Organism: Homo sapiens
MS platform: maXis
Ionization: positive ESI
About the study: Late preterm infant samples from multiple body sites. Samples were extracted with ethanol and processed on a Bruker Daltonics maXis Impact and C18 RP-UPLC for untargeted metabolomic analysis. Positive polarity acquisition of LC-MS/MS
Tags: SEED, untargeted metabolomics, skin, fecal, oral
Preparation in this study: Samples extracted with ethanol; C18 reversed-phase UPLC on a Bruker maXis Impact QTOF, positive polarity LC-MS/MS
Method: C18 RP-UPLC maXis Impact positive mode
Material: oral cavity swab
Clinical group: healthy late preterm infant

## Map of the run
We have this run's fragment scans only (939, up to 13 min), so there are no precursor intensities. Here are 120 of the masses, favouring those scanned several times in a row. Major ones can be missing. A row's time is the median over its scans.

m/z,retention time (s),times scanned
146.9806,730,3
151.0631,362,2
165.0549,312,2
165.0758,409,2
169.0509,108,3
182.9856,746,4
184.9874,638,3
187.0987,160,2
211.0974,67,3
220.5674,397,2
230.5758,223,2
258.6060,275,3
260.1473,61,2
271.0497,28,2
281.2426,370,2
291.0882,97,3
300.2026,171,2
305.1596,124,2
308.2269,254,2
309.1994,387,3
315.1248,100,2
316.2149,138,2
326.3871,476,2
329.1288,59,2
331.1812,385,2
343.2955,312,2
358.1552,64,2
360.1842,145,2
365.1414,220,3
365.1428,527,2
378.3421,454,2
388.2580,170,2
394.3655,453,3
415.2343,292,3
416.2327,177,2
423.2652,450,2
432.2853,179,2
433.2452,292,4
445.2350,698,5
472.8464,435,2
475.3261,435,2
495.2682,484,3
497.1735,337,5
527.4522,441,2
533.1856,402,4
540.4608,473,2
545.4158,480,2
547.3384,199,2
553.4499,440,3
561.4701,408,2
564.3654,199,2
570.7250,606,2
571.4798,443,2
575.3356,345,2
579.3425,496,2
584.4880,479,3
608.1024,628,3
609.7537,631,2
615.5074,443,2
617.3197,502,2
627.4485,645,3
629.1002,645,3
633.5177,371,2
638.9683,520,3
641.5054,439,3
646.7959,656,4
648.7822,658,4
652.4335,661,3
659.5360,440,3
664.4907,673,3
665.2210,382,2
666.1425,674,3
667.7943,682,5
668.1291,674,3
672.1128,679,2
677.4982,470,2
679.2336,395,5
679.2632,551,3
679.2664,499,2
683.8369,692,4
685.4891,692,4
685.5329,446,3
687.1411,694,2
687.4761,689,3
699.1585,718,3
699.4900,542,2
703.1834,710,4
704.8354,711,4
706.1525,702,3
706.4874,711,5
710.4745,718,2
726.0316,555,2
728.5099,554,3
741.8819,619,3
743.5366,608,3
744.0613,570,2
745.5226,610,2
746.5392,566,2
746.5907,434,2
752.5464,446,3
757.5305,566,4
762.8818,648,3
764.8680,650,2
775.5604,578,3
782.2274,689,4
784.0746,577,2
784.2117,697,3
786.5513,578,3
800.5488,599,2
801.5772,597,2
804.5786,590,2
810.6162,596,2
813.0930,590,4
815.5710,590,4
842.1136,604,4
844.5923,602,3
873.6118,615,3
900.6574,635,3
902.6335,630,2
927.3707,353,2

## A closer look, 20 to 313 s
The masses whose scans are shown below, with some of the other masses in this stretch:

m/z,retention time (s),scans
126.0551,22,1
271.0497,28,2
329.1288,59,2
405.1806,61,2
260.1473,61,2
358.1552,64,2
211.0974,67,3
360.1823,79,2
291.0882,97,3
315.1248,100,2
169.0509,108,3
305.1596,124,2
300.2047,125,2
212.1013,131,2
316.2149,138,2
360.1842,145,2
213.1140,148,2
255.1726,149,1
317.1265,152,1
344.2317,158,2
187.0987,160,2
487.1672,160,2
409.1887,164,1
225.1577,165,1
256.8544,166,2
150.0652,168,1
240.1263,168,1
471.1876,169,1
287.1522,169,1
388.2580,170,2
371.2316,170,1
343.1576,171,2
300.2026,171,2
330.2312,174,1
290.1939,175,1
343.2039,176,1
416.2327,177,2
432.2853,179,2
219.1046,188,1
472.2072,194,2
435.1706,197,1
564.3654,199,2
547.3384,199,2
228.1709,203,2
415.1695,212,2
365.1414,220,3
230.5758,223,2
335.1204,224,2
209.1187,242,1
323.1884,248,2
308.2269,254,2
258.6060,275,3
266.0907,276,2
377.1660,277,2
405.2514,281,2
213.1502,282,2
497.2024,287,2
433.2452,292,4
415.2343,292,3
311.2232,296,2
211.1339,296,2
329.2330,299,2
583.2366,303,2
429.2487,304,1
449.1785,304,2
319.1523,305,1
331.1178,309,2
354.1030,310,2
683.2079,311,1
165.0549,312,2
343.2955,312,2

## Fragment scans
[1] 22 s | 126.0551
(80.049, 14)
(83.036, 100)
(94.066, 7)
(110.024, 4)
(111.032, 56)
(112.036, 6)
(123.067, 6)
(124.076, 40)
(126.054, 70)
Ion C6H8NO2+, likely [M+H]+ of C6H7NO2; structure open. (p = 0.97).
Peak formulas, by exact mass:
- 126.054 C6H8NO2+ precursor
- 110.024 C5H4NO2+ (loss of CH4)
- 80.049 C5H6N+ (loss of CH2O2)

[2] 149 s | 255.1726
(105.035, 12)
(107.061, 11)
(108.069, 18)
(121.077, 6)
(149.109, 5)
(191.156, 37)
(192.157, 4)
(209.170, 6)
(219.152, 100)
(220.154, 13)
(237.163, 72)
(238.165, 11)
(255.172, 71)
Ion C13H23N2O3+, likely [M+H]+ of C13H22N2O3; structure open. (p = 0.70).
Possible structures for C13H22N2O3 [M+H]+ (probability):
- O=C(O)CCCCCCCCC(O)c1cnc[nH]1 (in silico) 0.11
- none of these 0.89
Peak formulas, by exact mass:
- 255.172 C13H23N2O3+ precursor
- 219.152 C13H19N2O+ (loss of 2 H2O)
- 191.156 C12H19N2+ (loss of CH2O2 + H2O)
- 149.109 C9H13N2+
- 121.077 C7H9N2+
- 107.061 C6H7N2+
- 105.035 C7H5O+

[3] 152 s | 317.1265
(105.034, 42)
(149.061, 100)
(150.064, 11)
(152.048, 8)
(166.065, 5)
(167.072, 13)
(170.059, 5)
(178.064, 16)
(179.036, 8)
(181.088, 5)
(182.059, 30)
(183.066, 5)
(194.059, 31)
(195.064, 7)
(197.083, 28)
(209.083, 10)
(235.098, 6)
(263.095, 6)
[M+H]+ of C18H18O5, probably Diethylene glycol dibenzoate, O=C(OCCOCCOC(=O)c1ccccc1)c1ccccc1. The selected precursor is its M+2 isotope peak. (p = 0.71)

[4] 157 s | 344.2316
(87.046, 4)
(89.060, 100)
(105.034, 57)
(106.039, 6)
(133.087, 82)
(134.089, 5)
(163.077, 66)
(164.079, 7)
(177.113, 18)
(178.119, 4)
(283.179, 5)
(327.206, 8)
[M+NH4]+ of C14H30O8, probably heptaethylene glycol, OCCOCCOCCOCCOCCOCCOCCO. (p = 0.88). Class: Organooxygen compounds.
Possible structures for C14H30O8 [M+NH4]+ (probability):
- heptaethylene glycol, OCCOCCOCCOCCOCCOCCOCCO 0.88
- none of these 0.12
Peak formulas, by exact mass:
- 283.179 C12H27O7+ (piece *OCCOCCOCCOCCOCCOCCO)
- 177.113 C8H17O4+ (piece *CCOCCOCCOCCO)
- 163.077 C10H11O2+
- 133.087 C6H13O3+ (piece *CCOCCOCCO)
- 105.034 C7H5O+
- 89.060 C4H9O2+ (piece *CCOCCO)
- 87.046 C4H7O2+

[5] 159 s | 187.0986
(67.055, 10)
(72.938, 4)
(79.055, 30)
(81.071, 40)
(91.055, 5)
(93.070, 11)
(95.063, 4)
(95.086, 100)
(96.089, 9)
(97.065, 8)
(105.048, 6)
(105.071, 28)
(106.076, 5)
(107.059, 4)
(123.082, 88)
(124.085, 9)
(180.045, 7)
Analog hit: Azelaic acid | O=C(O)CCCCCCCC(=O)O | [M+H]+ | delta -2.0157 | -H2. So [M+H]+ of C9H14O4. Likely change: two fewer hydrogens (one more ring or double bond). The formula is firmer than the structure.
Peak formulas, by exact mass:
- 123.082 C8H11O+ (loss of CH2O2 + H2O)
- 105.071 C8H9+
- 95.086 C7H11+ (loss of C2H4O4)
- 93.070 C7H9+ (loss of C2H6O4)
- 91.055 C7H7+
- 81.071 C6H9+
- 79.055 C6H7+
- 67.055 C5H7+

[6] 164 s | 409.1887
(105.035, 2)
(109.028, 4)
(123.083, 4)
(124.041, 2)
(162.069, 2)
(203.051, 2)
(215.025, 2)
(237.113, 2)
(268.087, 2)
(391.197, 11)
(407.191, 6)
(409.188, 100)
Ion formula probably C19H30NaO8+. A better scan would help confirm this.

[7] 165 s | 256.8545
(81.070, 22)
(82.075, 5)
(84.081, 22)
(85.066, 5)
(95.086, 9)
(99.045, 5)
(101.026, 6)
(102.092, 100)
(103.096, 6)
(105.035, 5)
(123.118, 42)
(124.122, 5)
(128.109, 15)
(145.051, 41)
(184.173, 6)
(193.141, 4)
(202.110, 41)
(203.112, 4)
No formula scored well. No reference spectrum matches.

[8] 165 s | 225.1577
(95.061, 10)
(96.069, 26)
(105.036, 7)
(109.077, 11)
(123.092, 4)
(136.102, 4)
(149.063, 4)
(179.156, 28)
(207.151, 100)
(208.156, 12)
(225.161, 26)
Ion C12H21N2O2+, likely [M+H]+ of C12H20N2O2; structure open. (p = 0.99). Class: Fatty Acyls.
Possible structures for C12H20N2O2 [M+H]+ (probability):
- 8-(1-methylimidazol-2-yl)octanoic acid, Cn1ccnc1CCCCCCCC(=O)O 0.50
- none of these 0.50
Peak formulas, by exact mass:
- 225.161 C12H21N2O2+ precursor
- 207.151 C12H19N2O+ (loss of H2O)
- 179.156 C11H19N2+ (loss of CH2O2)
- 123.092 C7H11N2+
- 109.077 C6H9N2+
- 95.061 C5H7N2+

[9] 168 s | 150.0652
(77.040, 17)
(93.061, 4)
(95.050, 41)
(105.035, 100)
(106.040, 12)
Ion C7H8N3O+, likely [M+H]+ of C7H7N3O; structure open. Much of the strong signal is not assigned to this ion.

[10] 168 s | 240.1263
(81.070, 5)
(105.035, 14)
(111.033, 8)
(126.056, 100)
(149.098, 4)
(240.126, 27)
Ion formula probably C12H18NO4+. A better scan would help confirm this. (p = 0.59).
Peak formulas, by exact mass:
- 240.126 C12H18NO4+ precursor
- 149.098 C10H13O+ (loss of C2H5NO3)
- 126.056 C6H8NO2+
- 105.035 C7H5O+
- 81.070 C6H9+

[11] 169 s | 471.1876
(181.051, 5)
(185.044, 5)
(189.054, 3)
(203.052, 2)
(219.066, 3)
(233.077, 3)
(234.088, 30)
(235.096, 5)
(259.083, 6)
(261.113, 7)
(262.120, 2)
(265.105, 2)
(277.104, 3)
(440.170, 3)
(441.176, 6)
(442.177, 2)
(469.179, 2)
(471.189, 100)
Ion C20H32NaO11+, likely [M+Na]+ of C20H32O11; structure open. A better scan would help confirm this. (p = 0.87).
Possible structures for C20H32O11 [M+Na]+ (probability):
- COc1cc(OC(CO)COC2OC(CO)C(O)C(O)C2O)c(OC)cc1CCCO 0.23
- COc1cc(CCCO)cc(OC)c1OC(CO)COC1OC(CO)C(O)C(O)C1O (in silico) 0.10
- none of these 0.67
Peak formulas, by exact mass:
- 471.189 C20H32NaO11+ precursor
- 441.176 C19H30NaO10+ (loss of CH2O)
- 277.104 C13H18NaO5+
- 261.113 C13H18NaO4+
- 259.083 C11H15O7+
- 233.077 C11H14NaO4+
- 203.052 C6H12NaO6+
- 181.051 C9H9O4+

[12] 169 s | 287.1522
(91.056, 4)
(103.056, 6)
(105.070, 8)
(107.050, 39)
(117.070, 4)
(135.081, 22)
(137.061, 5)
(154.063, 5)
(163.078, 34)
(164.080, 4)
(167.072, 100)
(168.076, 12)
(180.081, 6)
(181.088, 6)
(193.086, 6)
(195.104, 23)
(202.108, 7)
Tentatively COc1cc(CCCO)cc(OC)c1OC(CO)CO (C14H22O6, [M+H]+). (p = 0.63). Class: Benzene and substituted derivatives.
Possible structures for C14H22O6 [M+H]+ (probability):
- COc1cc(CCCO)cc(OC)c1OC(CO)CO 0.63
- none of these 0.37
Peak formulas, by exact mass:
- 195.104 C11H15O3+ (loss of C3H8O3)
- 193.086 C11H13O3+
- 181.088 C10H13O3+
- 167.072 C9H11O3+
- 137.061 C8H9O2+
- 135.081 C9H11O+
- 117.070 C9H9+
- 107.050 C7H7O+
- 105.070 C8H9+
- 103.056 C8H7+

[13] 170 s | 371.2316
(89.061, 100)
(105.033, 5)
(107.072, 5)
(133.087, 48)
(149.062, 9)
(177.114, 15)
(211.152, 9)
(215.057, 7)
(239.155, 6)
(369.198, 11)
[M+H]+ of C16H34O9, probably Octaethylene glycol, OCCOCCOCCOCCOCCOCCOCCOCCO. (p = 0.90). Class: Organooxygen compounds.
Possible structures for C16H34O9 [M+H]+ (probability):
- Octaethylene glycol, OCCOCCOCCOCCOCCOCCOCCOCCO 0.90
- none of these 0.10
Peak formulas, by exact mass:
- 177.114 C8H17O4+ (piece *CCOCCOCCOCCO)
- 149.062 C9H9O2+
- 133.087 C6H13O3+ (piece *CCOCCOCCO)
- 107.072 C4H11O3+ (piece *OCCOCCO)
- 105.033 C7H5O+
- 89.061 C4H9O2+ (piece *CCOCCO)

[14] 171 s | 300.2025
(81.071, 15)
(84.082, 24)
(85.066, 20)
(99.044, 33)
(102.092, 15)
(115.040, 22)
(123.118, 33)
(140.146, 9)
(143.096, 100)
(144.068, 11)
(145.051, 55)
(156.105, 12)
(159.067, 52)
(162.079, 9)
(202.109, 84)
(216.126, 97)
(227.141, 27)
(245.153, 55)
By mass alone: 123.118 C9H15+, 84.082 C5H10N+, 81.071 C6H9+. No formula scored well. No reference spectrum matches.

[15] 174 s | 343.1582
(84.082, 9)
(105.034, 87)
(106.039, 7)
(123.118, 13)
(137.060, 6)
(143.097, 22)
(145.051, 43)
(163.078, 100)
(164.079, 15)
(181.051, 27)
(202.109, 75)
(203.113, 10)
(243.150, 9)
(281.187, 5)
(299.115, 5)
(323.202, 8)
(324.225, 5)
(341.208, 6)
Composition C20H23O5+; not identified further. A better scan would help confirm this. Much of the strong signal is not assigned to this ion.

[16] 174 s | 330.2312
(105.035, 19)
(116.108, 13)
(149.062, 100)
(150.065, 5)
Ranked ion formulas (unconfirmed): C16H33N3O2P+ 0.43; C17H32NO5+ 0.10. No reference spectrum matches.

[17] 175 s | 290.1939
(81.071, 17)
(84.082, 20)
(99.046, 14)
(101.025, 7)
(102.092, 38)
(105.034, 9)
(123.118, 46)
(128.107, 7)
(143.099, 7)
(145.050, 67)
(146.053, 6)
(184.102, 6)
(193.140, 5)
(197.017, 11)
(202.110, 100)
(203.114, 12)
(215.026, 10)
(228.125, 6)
By mass alone: 123.118 C9H15+, 99.046 C5H7O2+, 84.082 C5H10N+, 81.071 C6H9+. No formula scored well. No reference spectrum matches.

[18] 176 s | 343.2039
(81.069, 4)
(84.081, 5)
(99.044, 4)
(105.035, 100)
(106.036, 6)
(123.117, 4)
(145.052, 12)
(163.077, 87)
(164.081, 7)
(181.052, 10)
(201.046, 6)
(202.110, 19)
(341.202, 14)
Ranked ion formulas (unconfirmed): C20H27N2O3+ 0.19. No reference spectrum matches.

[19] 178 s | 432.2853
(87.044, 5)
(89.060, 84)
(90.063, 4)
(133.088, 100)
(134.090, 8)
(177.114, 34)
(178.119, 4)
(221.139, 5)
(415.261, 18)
[M+NH4]+ of C18H38O10, probably Nonaethylene glycol, OCCOCCOCCOCCOCCOCCOCCOCCOCCO. (p = 0.87). Class: Organooxygen compounds.
Possible structures for C18H38O10 [M+NH4]+ (probability):
- Nonaethylene glycol, OCCOCCOCCOCCOCCOCCOCCOCCOCCO 0.87
- none of these 0.13
Peak formulas, by exact mass:
- 221.139 C10H21O5+ (piece *CCOCCOCCOCCOCCO)
- 177.114 C8H17O4+ (piece *CCOCCOCCOCCO)
- 133.088 C6H13O3+ (piece *CCOCCOCCO)
- 89.060 C4H9O2+ (piece *CCOCCO)
- 87.044 C4H7O2+

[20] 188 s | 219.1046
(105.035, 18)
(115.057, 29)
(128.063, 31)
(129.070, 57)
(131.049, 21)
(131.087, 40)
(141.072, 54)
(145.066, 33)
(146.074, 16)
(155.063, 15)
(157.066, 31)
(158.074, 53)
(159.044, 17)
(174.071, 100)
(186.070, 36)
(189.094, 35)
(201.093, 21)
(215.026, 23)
Composition C13H15O3+; not identified further. (p = 1.00).
Peak formulas, by exact mass:
- 201.093 C13H13O2+ (loss of H2O)
- 159.044 C10H7O2+ (loss of C3H8O)
- 157.066 C11H9O+ (loss of C2H6O2)
- 145.066 C10H9O+ (loss of C3H6O2)
- 141.072 C11H9+ (loss of C2H6O3)
- 131.087 C10H11+ (loss of C3H4O3)
- 131.049 C9H7O+ (loss of C4H8O2)
- 129.070 C10H9+ (loss of C3H6O3)
- 105.035 C7H5O+

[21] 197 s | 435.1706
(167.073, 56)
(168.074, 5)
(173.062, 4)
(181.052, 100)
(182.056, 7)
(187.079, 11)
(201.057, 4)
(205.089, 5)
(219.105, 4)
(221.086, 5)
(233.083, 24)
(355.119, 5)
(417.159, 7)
Ion C22H27O9+, likely [M+H]+ of C22H26O9; structure open. Much of the strong signal is not assigned to this ion.

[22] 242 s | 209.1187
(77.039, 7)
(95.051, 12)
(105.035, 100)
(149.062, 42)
Ion C12H17O3+, likely [M+H]+ of C12H16O3; structure open. (p = 0.99). Class: Benzene and substituted derivatives.
Possible structures for C12H16O3 [M+H]+ (probability):
- 2-propoxyethyl benzoate, CCCOCCOC(=O)c1ccccc1 0.33
- 2-propan-2-yloxyethyl benzoate, CC(C)OCCOC(=O)c1ccccc1 0.09
- none of these 0.58
Peak formulas, by exact mass:
- 105.035 C7H5O+
- 95.051 C6H7O+
- 77.039 C6H5+

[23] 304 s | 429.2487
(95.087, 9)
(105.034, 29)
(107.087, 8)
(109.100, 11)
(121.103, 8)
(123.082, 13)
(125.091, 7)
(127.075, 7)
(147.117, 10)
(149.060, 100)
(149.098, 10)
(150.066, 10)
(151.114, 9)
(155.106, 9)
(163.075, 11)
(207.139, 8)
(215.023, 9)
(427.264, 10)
By mass alone: 151.114 C10H15O+, 121.103 C9H13+, 107.087 C8H11+, 95.087 C7H11+. No formula scored well. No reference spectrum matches.

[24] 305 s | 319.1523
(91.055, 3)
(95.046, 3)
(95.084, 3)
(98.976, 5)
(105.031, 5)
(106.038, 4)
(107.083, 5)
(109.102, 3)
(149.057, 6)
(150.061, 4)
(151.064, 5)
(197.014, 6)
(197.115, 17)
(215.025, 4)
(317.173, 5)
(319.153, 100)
Ion C16H24NaO5+, likely [M+Na]+ of C16H24O5; structure open. (p = 0.91). Class: Benzene and substituted derivatives.
Possible structures for C16H24O5 [M+Na]+ (probability):
- 2-[2-(2-propoxyethoxy)ethoxy]ethyl benzoate, CCCOCCOCCOCCOC(=O)c1ccccc1 (in silico) 0.13
- 2-[2-(2-hydroxypropoxy)propoxy]propyl benzoate, CC(O)COC(C)COC(C)COC(=O)c1ccccc1 0.08
- CC(CO)OCC(C)OCC(C)OC(=O)c1ccccc1 0.06
- 2-[2-(2-propan-2-yloxyethoxy)ethoxy]ethyl benzoate, CC(C)OCCOCCOCCOC(=O)c1ccccc1 0.05
- none of these 0.68
Peak formulas, by exact mass:
- 319.153 C16H24NaO5+ precursor
- 197.115 C9H18NaO3+
- 149.057 C7H10NaO2+
- 109.102 C8H13+
- 105.031 C5H6NaO+
- 95.046 C4H8NaO+
- 91.055 C7H7+

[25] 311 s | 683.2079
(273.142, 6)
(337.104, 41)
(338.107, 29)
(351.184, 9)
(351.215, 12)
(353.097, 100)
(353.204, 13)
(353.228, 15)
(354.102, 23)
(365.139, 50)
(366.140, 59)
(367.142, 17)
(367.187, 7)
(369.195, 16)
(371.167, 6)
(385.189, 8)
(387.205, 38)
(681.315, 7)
Composition C36H36NaO12+; not identified further. (p = 0.94).
Peak formulas, by exact mass:
- 351.184 C19H27O6+

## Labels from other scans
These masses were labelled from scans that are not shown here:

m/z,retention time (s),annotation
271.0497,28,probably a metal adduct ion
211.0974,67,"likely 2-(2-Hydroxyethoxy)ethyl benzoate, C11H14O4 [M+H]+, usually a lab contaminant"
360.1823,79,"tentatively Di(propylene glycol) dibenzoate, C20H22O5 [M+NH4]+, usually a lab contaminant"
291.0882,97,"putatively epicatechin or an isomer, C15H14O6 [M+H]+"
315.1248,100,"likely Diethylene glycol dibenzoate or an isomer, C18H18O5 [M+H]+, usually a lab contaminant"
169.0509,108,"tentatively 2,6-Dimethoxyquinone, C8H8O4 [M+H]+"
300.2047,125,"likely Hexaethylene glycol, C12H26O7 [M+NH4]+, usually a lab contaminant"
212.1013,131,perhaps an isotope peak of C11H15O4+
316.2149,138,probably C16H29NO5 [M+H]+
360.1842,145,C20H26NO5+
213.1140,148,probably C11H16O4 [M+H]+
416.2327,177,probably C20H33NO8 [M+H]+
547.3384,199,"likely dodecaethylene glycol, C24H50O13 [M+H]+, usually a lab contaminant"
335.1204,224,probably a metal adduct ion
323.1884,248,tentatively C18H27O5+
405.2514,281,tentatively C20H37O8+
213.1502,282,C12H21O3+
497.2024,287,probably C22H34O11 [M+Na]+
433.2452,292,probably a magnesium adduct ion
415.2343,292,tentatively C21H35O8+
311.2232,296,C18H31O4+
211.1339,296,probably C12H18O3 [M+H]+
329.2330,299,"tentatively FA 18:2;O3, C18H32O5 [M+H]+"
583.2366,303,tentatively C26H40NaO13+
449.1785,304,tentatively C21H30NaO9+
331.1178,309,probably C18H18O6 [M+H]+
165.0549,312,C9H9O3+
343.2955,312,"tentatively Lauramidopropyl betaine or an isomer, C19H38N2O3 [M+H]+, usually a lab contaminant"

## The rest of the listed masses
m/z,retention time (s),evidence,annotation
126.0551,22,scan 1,probably C6H7NO2 [M+H]+
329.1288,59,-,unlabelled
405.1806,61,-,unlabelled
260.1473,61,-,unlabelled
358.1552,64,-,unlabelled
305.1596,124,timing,"probably [M+Na]+ of the molecule that gives 300.2047 (likely Hexaethylene glycol), usually a lab contaminant"
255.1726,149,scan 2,probably C13H22N2O3 [M+H]+
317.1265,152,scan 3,perhaps an isotope peak of C18H19O5+
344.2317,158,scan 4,"likely heptaethylene glycol, C14H30O8 [M+NH4]+, usually a lab contaminant"
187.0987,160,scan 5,probably C9H14O4 [M+H]+
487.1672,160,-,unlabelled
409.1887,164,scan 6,tentatively C19H30NaO8+
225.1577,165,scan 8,probably C12H20N2O2 [M+H]+
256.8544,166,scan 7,unlabelled
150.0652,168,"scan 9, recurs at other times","probably C7H7N3O [M+H]+ (the spectrum may be mixed) (perhaps background, or a peak's tail)"
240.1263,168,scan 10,tentatively C12H18NO4+
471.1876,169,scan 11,probably C20H32O11 [M+Na]+
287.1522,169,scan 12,"tentatively COc1cc(CCCO)cc(OC)c1OC(CO)CO, C14H22O6 [M+H]+"
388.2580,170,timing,"probably [M+NH4]+ of the molecule that gives 371.2316 (likely Octaethylene glycol), usually a lab contaminant"
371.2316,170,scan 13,"likely Octaethylene glycol, C16H34O9 [M+H]+, usually a lab contaminant"
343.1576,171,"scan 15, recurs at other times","probably C20H23O5+ (the spectrum may be mixed) (perhaps background, or a peak's tail)"
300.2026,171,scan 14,unlabelled
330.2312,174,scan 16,unlabelled
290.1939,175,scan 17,unlabelled
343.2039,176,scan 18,unlabelled
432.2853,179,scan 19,"likely Nonaethylene glycol, C18H38O10 [M+NH4]+, usually a lab contaminant"
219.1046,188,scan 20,C13H15O3+
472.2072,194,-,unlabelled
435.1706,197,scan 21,probably C22H26O9 [M+H]+ (the spectrum may be mixed)
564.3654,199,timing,"probably [M+NH4]+ of the molecule that gives 547.3384 (likely dodecaethylene glycol), usually a lab contaminant"
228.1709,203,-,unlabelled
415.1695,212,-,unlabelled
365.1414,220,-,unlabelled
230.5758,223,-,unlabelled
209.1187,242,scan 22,probably C12H16O3 [M+H]+
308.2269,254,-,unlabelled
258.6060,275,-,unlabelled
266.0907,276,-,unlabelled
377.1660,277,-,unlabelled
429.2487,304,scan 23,unlabelled
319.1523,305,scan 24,probably C16H24O5 [M+Na]+
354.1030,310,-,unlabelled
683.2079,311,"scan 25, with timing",probably [2M+Na]+ of the molecule that gives 331.1178 (C18H18O6)

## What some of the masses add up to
- At 125 s, 2 masses probably come from one molecule, likely Hexaethylene glycol (C12H26O7), usually a lab contaminant: 300.2047 [M+NH4]+ and 305.1596 [M+Na]+.
- At 170 s, 2 masses probably come from one molecule, likely Octaethylene glycol (C16H34O9), usually a lab contaminant: 371.2316 [M+H]+ and 388.2580 [M+NH4]+.
- At 199 s, 2 masses probably come from one molecule, likely dodecaethylene glycol (C24H50O13), usually a lab contaminant: 547.3384 [M+H]+ and 564.3654 [M+NH4]+.
- At 309 s, 2 masses probably come from one molecule, C18H18O6: 331.1178 [M+H]+ and 683.2079 [2M+Na]+.